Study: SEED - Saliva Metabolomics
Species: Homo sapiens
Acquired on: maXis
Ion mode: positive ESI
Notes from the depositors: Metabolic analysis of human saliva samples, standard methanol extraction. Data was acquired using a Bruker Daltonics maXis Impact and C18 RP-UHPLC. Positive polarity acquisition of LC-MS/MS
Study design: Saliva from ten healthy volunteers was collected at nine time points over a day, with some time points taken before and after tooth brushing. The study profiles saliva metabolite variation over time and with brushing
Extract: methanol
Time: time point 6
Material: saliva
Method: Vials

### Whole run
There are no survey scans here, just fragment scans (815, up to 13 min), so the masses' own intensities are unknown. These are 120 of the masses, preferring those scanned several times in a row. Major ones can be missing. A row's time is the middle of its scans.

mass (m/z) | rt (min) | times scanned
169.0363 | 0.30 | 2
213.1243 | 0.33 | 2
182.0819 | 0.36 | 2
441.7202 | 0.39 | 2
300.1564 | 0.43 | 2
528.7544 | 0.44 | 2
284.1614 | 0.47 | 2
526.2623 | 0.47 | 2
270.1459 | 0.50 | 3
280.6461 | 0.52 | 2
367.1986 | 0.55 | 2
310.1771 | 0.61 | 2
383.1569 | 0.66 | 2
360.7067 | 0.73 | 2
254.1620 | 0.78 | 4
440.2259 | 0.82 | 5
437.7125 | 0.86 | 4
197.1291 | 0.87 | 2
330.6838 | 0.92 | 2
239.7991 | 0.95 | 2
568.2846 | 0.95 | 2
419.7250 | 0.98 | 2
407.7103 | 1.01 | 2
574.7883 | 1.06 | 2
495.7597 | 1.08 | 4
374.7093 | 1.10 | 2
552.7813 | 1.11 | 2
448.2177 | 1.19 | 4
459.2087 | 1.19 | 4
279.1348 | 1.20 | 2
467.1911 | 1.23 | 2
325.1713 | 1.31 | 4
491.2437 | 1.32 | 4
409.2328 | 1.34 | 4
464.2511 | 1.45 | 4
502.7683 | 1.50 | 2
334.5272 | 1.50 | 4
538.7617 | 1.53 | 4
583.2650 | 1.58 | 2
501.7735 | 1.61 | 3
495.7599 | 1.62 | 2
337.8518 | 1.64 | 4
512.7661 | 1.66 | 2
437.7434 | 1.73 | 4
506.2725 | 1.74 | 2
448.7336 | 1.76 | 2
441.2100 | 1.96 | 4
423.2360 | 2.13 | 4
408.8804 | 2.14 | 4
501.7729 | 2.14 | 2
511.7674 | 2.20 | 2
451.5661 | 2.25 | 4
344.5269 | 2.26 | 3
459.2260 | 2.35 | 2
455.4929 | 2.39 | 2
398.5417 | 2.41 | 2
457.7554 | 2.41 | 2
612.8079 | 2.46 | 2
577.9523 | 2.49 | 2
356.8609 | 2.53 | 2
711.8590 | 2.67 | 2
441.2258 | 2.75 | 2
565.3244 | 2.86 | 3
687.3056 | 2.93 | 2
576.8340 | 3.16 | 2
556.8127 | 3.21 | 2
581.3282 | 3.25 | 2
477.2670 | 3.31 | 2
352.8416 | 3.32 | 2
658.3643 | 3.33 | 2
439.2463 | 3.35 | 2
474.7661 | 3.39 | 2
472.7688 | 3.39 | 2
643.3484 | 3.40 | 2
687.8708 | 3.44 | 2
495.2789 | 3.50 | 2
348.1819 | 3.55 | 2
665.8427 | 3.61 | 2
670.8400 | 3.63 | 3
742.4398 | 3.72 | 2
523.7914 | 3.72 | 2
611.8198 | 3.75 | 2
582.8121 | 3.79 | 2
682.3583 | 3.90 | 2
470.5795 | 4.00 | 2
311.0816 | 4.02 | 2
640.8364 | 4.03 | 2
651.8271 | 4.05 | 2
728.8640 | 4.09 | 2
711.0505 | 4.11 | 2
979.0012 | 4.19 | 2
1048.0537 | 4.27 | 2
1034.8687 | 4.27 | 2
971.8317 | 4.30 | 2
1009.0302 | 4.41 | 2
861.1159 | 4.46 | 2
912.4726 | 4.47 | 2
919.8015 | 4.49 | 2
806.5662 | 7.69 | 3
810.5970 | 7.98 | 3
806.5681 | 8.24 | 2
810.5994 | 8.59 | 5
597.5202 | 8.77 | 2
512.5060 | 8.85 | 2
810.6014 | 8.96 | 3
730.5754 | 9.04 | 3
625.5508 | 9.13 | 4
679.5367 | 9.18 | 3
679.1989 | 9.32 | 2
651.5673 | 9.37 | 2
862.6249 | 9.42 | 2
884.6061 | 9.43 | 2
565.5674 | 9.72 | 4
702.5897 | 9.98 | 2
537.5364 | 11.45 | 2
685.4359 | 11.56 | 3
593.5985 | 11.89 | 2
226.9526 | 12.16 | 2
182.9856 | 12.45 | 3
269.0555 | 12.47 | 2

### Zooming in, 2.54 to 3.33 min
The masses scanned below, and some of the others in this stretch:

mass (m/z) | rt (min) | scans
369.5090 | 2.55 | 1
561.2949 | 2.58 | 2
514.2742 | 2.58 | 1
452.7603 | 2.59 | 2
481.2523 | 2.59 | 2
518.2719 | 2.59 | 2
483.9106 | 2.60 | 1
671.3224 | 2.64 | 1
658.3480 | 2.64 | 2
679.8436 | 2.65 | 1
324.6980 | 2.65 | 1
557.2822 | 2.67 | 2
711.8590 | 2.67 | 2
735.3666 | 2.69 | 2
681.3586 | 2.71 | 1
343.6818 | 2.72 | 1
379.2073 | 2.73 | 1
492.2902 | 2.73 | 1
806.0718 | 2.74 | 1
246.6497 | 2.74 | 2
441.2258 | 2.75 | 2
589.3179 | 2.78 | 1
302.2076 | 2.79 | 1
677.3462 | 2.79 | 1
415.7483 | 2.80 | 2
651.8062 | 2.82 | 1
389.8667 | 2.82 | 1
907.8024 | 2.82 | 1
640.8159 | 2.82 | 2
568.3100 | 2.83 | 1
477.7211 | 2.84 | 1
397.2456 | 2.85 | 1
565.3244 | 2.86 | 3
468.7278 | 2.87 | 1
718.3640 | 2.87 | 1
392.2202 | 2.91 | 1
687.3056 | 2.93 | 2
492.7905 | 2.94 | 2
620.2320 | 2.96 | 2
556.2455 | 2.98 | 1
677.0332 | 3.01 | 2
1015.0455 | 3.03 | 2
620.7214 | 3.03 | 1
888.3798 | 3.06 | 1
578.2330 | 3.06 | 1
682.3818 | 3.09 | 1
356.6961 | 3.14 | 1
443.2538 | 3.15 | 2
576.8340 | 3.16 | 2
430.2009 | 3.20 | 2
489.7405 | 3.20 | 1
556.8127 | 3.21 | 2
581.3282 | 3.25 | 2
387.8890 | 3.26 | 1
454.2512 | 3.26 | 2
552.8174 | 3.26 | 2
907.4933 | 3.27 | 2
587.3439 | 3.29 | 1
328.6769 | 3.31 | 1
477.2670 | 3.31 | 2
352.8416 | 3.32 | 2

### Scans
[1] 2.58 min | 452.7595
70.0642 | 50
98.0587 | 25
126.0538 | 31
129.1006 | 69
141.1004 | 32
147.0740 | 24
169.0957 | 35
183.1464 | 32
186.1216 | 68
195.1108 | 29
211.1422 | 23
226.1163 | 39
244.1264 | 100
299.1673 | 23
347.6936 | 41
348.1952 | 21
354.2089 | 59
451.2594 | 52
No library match. Formula: undetermined.

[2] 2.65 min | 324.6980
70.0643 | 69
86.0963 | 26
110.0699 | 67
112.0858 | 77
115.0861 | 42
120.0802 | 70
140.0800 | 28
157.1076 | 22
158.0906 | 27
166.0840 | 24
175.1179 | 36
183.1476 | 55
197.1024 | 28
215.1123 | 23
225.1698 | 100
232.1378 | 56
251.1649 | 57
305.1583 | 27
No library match. Formula: undetermined. Small ions: 86.0963 C5H12N+. Possible markers: 86.0963 (leucine or isoleucine immonium).

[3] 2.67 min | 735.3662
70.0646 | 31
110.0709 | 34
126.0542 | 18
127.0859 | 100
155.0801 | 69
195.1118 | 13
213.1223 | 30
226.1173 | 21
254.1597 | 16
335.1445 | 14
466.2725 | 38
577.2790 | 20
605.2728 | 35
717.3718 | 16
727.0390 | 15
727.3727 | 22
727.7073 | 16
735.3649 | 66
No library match. Formula: undetermined. Small ions: 110.0709 C5H8N3+, 70.0646 C4H8N+. Possible markers: 110.0709 (histidine immonium), 70.0646 (proline immonium).

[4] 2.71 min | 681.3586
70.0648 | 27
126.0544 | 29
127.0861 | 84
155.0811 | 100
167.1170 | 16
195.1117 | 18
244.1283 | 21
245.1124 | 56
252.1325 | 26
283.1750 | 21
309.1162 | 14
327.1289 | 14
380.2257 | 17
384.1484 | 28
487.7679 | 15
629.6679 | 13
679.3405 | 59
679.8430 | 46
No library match. Formula: undetermined. Small ions: 70.0648 C4H8N+. Possible markers: 70.0648 (proline immonium).

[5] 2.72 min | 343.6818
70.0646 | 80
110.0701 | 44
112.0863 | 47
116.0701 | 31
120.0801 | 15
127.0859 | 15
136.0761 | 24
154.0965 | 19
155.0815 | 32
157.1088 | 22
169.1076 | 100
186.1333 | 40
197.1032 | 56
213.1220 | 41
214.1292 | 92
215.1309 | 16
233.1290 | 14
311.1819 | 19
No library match. Formula: undetermined. Small ions: 70.0646 C4H8N+. Possible markers: 70.0646 (proline immonium).

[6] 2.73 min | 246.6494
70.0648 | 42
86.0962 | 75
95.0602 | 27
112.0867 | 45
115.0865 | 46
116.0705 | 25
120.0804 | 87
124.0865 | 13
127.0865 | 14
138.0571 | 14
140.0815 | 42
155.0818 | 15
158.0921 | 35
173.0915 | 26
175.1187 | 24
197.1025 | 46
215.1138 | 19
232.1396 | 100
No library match. Formula: undetermined.

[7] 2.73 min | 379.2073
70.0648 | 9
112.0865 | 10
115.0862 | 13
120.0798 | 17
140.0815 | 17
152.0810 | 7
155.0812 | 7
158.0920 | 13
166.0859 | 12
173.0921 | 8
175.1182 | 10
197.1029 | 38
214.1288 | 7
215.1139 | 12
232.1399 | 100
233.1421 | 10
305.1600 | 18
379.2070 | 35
Composition C17H27N6O4+; not identified further.

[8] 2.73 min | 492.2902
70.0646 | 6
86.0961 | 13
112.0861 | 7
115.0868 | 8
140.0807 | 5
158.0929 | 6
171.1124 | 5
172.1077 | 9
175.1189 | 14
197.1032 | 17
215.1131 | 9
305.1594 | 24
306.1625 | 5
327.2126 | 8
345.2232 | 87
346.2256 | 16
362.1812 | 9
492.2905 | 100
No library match. Formula: undetermined. Small ions: 158.0929 C6H12N3O2+, 115.0868 C5H11N2O+, 86.0961 C5H12N+, 70.0646 C4H8N+. Possible markers: 86.0961 (leucine or isoleucine immonium).

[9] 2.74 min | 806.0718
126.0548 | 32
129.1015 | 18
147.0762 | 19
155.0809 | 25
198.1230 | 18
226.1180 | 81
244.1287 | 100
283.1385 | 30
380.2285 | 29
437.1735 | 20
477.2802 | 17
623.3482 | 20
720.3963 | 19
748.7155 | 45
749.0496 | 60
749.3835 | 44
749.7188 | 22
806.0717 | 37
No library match. Formula: undetermined. Small ions: 147.0762 C5H11N2O3+.

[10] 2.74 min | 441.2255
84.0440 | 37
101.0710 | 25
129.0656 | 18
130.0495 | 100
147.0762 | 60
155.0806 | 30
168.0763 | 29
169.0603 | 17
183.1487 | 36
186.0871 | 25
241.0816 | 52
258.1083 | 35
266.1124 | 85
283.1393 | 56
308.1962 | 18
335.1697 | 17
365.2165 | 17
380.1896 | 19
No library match. Formula: undetermined. Small ions: 147.0762 C5H11N2O3+, 130.0495 C5H8NO3+, 129.0656 C5H9N2O2+, 101.0710 C4H9N2O+, 84.0440 C4H6NO+. Possible markers: 84.0440 (glutamate or glutamine fragment).

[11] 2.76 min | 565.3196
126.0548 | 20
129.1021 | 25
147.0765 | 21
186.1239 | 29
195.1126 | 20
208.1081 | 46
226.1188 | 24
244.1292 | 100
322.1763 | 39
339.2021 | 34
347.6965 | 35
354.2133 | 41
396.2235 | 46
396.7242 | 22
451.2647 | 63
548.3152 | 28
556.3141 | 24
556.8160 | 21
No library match. Formula: undetermined. Small ions: 147.0765 C5H11N2O3+.

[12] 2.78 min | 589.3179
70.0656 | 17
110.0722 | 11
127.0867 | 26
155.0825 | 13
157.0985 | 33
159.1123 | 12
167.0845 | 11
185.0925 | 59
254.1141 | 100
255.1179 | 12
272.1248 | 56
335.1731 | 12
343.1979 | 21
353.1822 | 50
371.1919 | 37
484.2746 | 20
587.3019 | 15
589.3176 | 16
C25H45N6O10+; most likely C25H44N6O10 as [M+H]+. No structure assigned. Likely class: Polypeptides.
Peak assignments: 70.0656 C4H8N+; 110.0722 C5H8N3+; 127.0867 C6H11N2O+; 157.0985 C7H13N2O2+; 185.0925 C8H13N2O3+; 254.1141 C11H16N3O4+; 272.1248 C11H18N3O5+; 589.3176 C25H45N6O10+ precursor

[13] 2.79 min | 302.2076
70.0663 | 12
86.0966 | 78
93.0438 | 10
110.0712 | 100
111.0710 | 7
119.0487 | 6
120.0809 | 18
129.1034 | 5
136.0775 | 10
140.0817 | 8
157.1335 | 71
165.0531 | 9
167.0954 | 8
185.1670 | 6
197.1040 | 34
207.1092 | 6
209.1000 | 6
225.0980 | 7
C14H28N3O4+; most likely C14H27N3O4 as [M+H]+. No structure assigned.
Peak assignments: 70.0663 C4H8N+; 86.0966 C5H12N+; 110.0712 C5H8N3+; 119.0487 C8H7O+; 120.0809 C8H10N+; 129.1034 C6H13N2O+; 140.0817 C6H10N3O+; 157.1335 C8H17N2O+

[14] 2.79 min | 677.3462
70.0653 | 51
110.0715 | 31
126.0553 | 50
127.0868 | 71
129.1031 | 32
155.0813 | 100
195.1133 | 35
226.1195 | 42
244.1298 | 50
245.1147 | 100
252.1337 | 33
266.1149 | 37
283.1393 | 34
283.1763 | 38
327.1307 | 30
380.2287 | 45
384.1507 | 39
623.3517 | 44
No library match. Formula: undetermined. Small ions: 129.1031 C6H13N2O+, 110.0715 C5H8N3+, 70.0653 C4H8N+. Possible markers: 110.0715 (histidine immonium), 70.0653 (proline immonium).

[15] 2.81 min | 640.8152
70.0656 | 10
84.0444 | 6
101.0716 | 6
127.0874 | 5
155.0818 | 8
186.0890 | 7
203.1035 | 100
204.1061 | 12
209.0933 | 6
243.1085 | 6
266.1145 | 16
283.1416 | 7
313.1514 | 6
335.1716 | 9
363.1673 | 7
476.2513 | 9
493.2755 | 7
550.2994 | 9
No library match. Formula: undetermined. Small ions: 101.0716 C4H9N2O+, 84.0444 C4H6NO+, 70.0656 C4H8N+.

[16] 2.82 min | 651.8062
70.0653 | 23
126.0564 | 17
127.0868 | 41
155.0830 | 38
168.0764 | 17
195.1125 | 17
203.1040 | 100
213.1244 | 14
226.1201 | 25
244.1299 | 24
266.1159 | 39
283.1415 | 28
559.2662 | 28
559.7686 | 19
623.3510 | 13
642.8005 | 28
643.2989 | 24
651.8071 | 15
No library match. Formula: undetermined. Small ions: 70.0653 C4H8N+. Possible markers: 70.0653 (proline immonium).

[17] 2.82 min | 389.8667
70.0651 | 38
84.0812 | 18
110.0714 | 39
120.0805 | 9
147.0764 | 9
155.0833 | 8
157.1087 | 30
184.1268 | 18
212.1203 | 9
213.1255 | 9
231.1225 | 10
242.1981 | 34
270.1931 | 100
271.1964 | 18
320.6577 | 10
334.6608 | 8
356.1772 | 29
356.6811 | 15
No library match. Formula: undetermined. Small ions: 157.1087 C6H13N4O+, 147.0764 C5H11N2O3+, 120.0805 C8H10N+, 110.0714 C5H8N3+, 84.0812 C5H10N+, 70.0651 C4H8N+. Possible markers: 110.0714 (histidine immonium), 84.0812 (lysine or pipecolate immonium), 70.0651 (proline immonium).

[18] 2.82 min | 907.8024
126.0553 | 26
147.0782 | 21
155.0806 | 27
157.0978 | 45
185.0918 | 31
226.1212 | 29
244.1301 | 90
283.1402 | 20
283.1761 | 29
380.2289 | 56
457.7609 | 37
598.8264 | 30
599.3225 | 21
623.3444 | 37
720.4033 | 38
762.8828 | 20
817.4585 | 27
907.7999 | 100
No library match. Formula: undetermined. Small ions: 157.0978 C7H13N2O2+.

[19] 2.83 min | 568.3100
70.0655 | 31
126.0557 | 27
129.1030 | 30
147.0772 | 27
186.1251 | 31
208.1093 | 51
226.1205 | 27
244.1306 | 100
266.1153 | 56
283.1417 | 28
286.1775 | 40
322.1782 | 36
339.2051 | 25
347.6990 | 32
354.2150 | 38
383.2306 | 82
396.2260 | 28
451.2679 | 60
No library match. Formula: undetermined. Small ions: 147.0772 C5H11N2O3+, 129.1030 C6H13N2O+, 126.0557 C6H8NO2+, 70.0655 C4H8N+. Possible markers: 70.0655 (proline immonium).

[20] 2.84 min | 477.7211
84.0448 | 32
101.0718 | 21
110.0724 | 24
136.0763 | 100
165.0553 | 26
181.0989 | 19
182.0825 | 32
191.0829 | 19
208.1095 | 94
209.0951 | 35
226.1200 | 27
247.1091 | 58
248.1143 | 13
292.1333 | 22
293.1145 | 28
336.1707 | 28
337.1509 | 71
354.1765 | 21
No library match. Formula: undetermined. Small ions: 136.0763 C8H10NO+, 101.0718 C4H9N2O+, 84.0448 C4H6NO+. Possible markers: 136.0763 (tyrosine immonium), 84.0448 (glutamate or glutamine fragment).

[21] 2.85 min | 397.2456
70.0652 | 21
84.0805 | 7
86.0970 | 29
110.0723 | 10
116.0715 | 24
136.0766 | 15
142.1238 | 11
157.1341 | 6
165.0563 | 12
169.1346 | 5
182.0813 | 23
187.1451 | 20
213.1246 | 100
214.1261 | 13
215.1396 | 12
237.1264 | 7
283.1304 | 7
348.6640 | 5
Ion formula probably C19H33N4O5+.
Peak assignments: 70.0652 C4H8N+; 84.0805 C5H10N+; 86.0970 C5H12N+; 110.0723 C5H8N3+; 116.0715 C5H10NO2+; 136.0766 C8H10NO+; 142.1238 C8H16NO+; 157.1341 C8H17N2O+; 169.1346 C9H17N2O+; 182.0813 C9H12NO3+; 187.1451 C9H19N2O2+; 213.1246 C10H17N2O3+; 215.1396 C10H19N2O3+; 283.1304 C13H19N2O5+
Ranked candidates for C19H32N4O5 [M+H]+: 0.04 CCC(C)C(NC(=O)C(C)N)C(=O)N1CCCC1C(=O)N1CCCC1C(=O)O (in silico); 0.03 CCC(C)C(N)C(=O)NC(C)C(=O)N1CCCC1C(=O)N1CCCC1C(=O)O (in silico); 0.03 CC(C)CC(NC(=O)C(C)N)C(=O)N1CCCC1C(=O)N1CCCC1C(=O)O (in silico); 0.90 not listed

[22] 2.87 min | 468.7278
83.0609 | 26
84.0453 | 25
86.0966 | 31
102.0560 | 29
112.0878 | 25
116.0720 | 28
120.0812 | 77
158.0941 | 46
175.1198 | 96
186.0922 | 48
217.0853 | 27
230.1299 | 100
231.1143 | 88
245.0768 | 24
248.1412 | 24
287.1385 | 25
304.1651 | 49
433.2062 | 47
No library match. Formula: undetermined. Small ions: 120.0812 C8H10N+, 102.0560 C4H8NO2+, 86.0966 C5H12N+, 84.0453 C4H6NO+, 83.0609 C4H7N2+. Possible markers: 120.0812 (phenylalanine immonium), 86.0966 (leucine or isoleucine immonium), 84.0453 (glutamate or glutamine fragment).

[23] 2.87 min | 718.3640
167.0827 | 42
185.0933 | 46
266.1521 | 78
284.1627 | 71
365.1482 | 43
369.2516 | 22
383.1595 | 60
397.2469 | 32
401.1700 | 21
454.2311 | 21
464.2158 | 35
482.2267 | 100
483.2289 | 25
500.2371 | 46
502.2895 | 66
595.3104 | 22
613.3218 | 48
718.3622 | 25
C30H52N7O13+; most likely C30H51N7O13 as [M+H]+. No structure assigned.
Peak assignments: 167.0827 C8H11N2O2+; 185.0933 C8H13N2O3+; 397.2469 C19H33N4O5+; 613.3218 C27H45N6O10+; 718.3622 C30H52N7O13+ precursor

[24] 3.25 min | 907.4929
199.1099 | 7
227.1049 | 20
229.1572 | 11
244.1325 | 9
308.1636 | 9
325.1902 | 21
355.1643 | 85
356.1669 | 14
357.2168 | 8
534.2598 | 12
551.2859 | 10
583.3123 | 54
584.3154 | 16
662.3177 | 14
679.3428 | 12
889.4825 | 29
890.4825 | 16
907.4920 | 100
C41H67N10O13+; most likely C41H66N10O13 as [M+H]+. No structure assigned.
Peak assignments: 227.1049 C11H11N6+; 229.1572 C14H19N3+•; 244.1325 C11H14N7+; 308.1636 C16H18N7+; 325.1902 C16H21N8+; 889.4825 C41H65N10O12+ (H2O lost); 907.4920 C41H67N10O13+ precursor

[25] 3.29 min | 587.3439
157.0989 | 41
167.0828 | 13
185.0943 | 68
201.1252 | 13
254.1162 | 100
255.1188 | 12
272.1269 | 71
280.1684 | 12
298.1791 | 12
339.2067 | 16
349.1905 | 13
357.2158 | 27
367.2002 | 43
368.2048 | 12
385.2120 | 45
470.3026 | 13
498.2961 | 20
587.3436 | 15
C26H47N6O9+; most likely C26H46N6O9 as [M+H]+. No structure assigned.
Peak assignments: 167.0828 C8H11N2O2+; 201.1252 C9H17N2O3+; 339.2067 C18H29NO5+•; 349.1905 C19H27NO5+•; 385.2120 C19H31NO7+•; 498.2961 C23H40N5O7+ (C3H7NO2 lost); 587.3436 C26H47N6O9+ precursor

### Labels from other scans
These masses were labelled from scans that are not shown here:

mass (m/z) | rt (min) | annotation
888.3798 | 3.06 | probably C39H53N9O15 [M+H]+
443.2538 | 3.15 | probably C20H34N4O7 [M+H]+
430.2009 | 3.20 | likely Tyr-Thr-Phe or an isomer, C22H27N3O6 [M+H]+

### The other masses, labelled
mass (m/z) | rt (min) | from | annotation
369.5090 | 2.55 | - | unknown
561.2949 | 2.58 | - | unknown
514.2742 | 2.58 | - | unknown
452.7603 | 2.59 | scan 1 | unknown
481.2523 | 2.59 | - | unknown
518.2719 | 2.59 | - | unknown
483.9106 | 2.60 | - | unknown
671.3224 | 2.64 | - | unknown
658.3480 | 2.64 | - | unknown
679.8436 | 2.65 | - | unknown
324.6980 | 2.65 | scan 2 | unknown
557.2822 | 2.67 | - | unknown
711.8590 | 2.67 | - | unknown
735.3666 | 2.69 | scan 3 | unknown
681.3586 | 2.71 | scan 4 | unknown
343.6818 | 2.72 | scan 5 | unknown
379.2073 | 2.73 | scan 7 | probably C17H27N6O4+
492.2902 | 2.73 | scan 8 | unknown
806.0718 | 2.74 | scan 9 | unknown
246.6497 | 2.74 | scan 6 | unknown
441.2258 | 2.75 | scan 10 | unknown
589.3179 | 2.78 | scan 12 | probably C25H44N6O10 [M+H]+
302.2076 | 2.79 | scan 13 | probably C14H27N3O4 [M+H]+
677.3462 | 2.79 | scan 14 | unknown
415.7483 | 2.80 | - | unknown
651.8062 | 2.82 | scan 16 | unknown
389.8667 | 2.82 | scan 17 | unknown
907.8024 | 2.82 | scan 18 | unknown
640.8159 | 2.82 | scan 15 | unknown
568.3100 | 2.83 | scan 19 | unknown
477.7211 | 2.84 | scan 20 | unknown
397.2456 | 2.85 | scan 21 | tentatively C19H33N4O5+
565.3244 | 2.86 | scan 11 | unknown
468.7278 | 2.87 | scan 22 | unknown
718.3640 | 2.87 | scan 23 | probably C30H51N7O13 [M+H]+
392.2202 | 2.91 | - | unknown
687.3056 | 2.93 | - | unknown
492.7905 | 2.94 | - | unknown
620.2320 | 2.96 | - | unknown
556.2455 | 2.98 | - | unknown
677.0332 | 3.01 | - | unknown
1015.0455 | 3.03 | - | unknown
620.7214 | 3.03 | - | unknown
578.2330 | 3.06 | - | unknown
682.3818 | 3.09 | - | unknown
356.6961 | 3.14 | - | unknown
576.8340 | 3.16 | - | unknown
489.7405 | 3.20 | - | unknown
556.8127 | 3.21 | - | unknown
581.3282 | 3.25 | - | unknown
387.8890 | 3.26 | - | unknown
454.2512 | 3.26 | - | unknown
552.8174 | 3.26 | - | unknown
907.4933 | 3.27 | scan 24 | probably C41H66N10O13 [M+H]+
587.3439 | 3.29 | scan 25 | probably C26H46N6O9 [M+H]+
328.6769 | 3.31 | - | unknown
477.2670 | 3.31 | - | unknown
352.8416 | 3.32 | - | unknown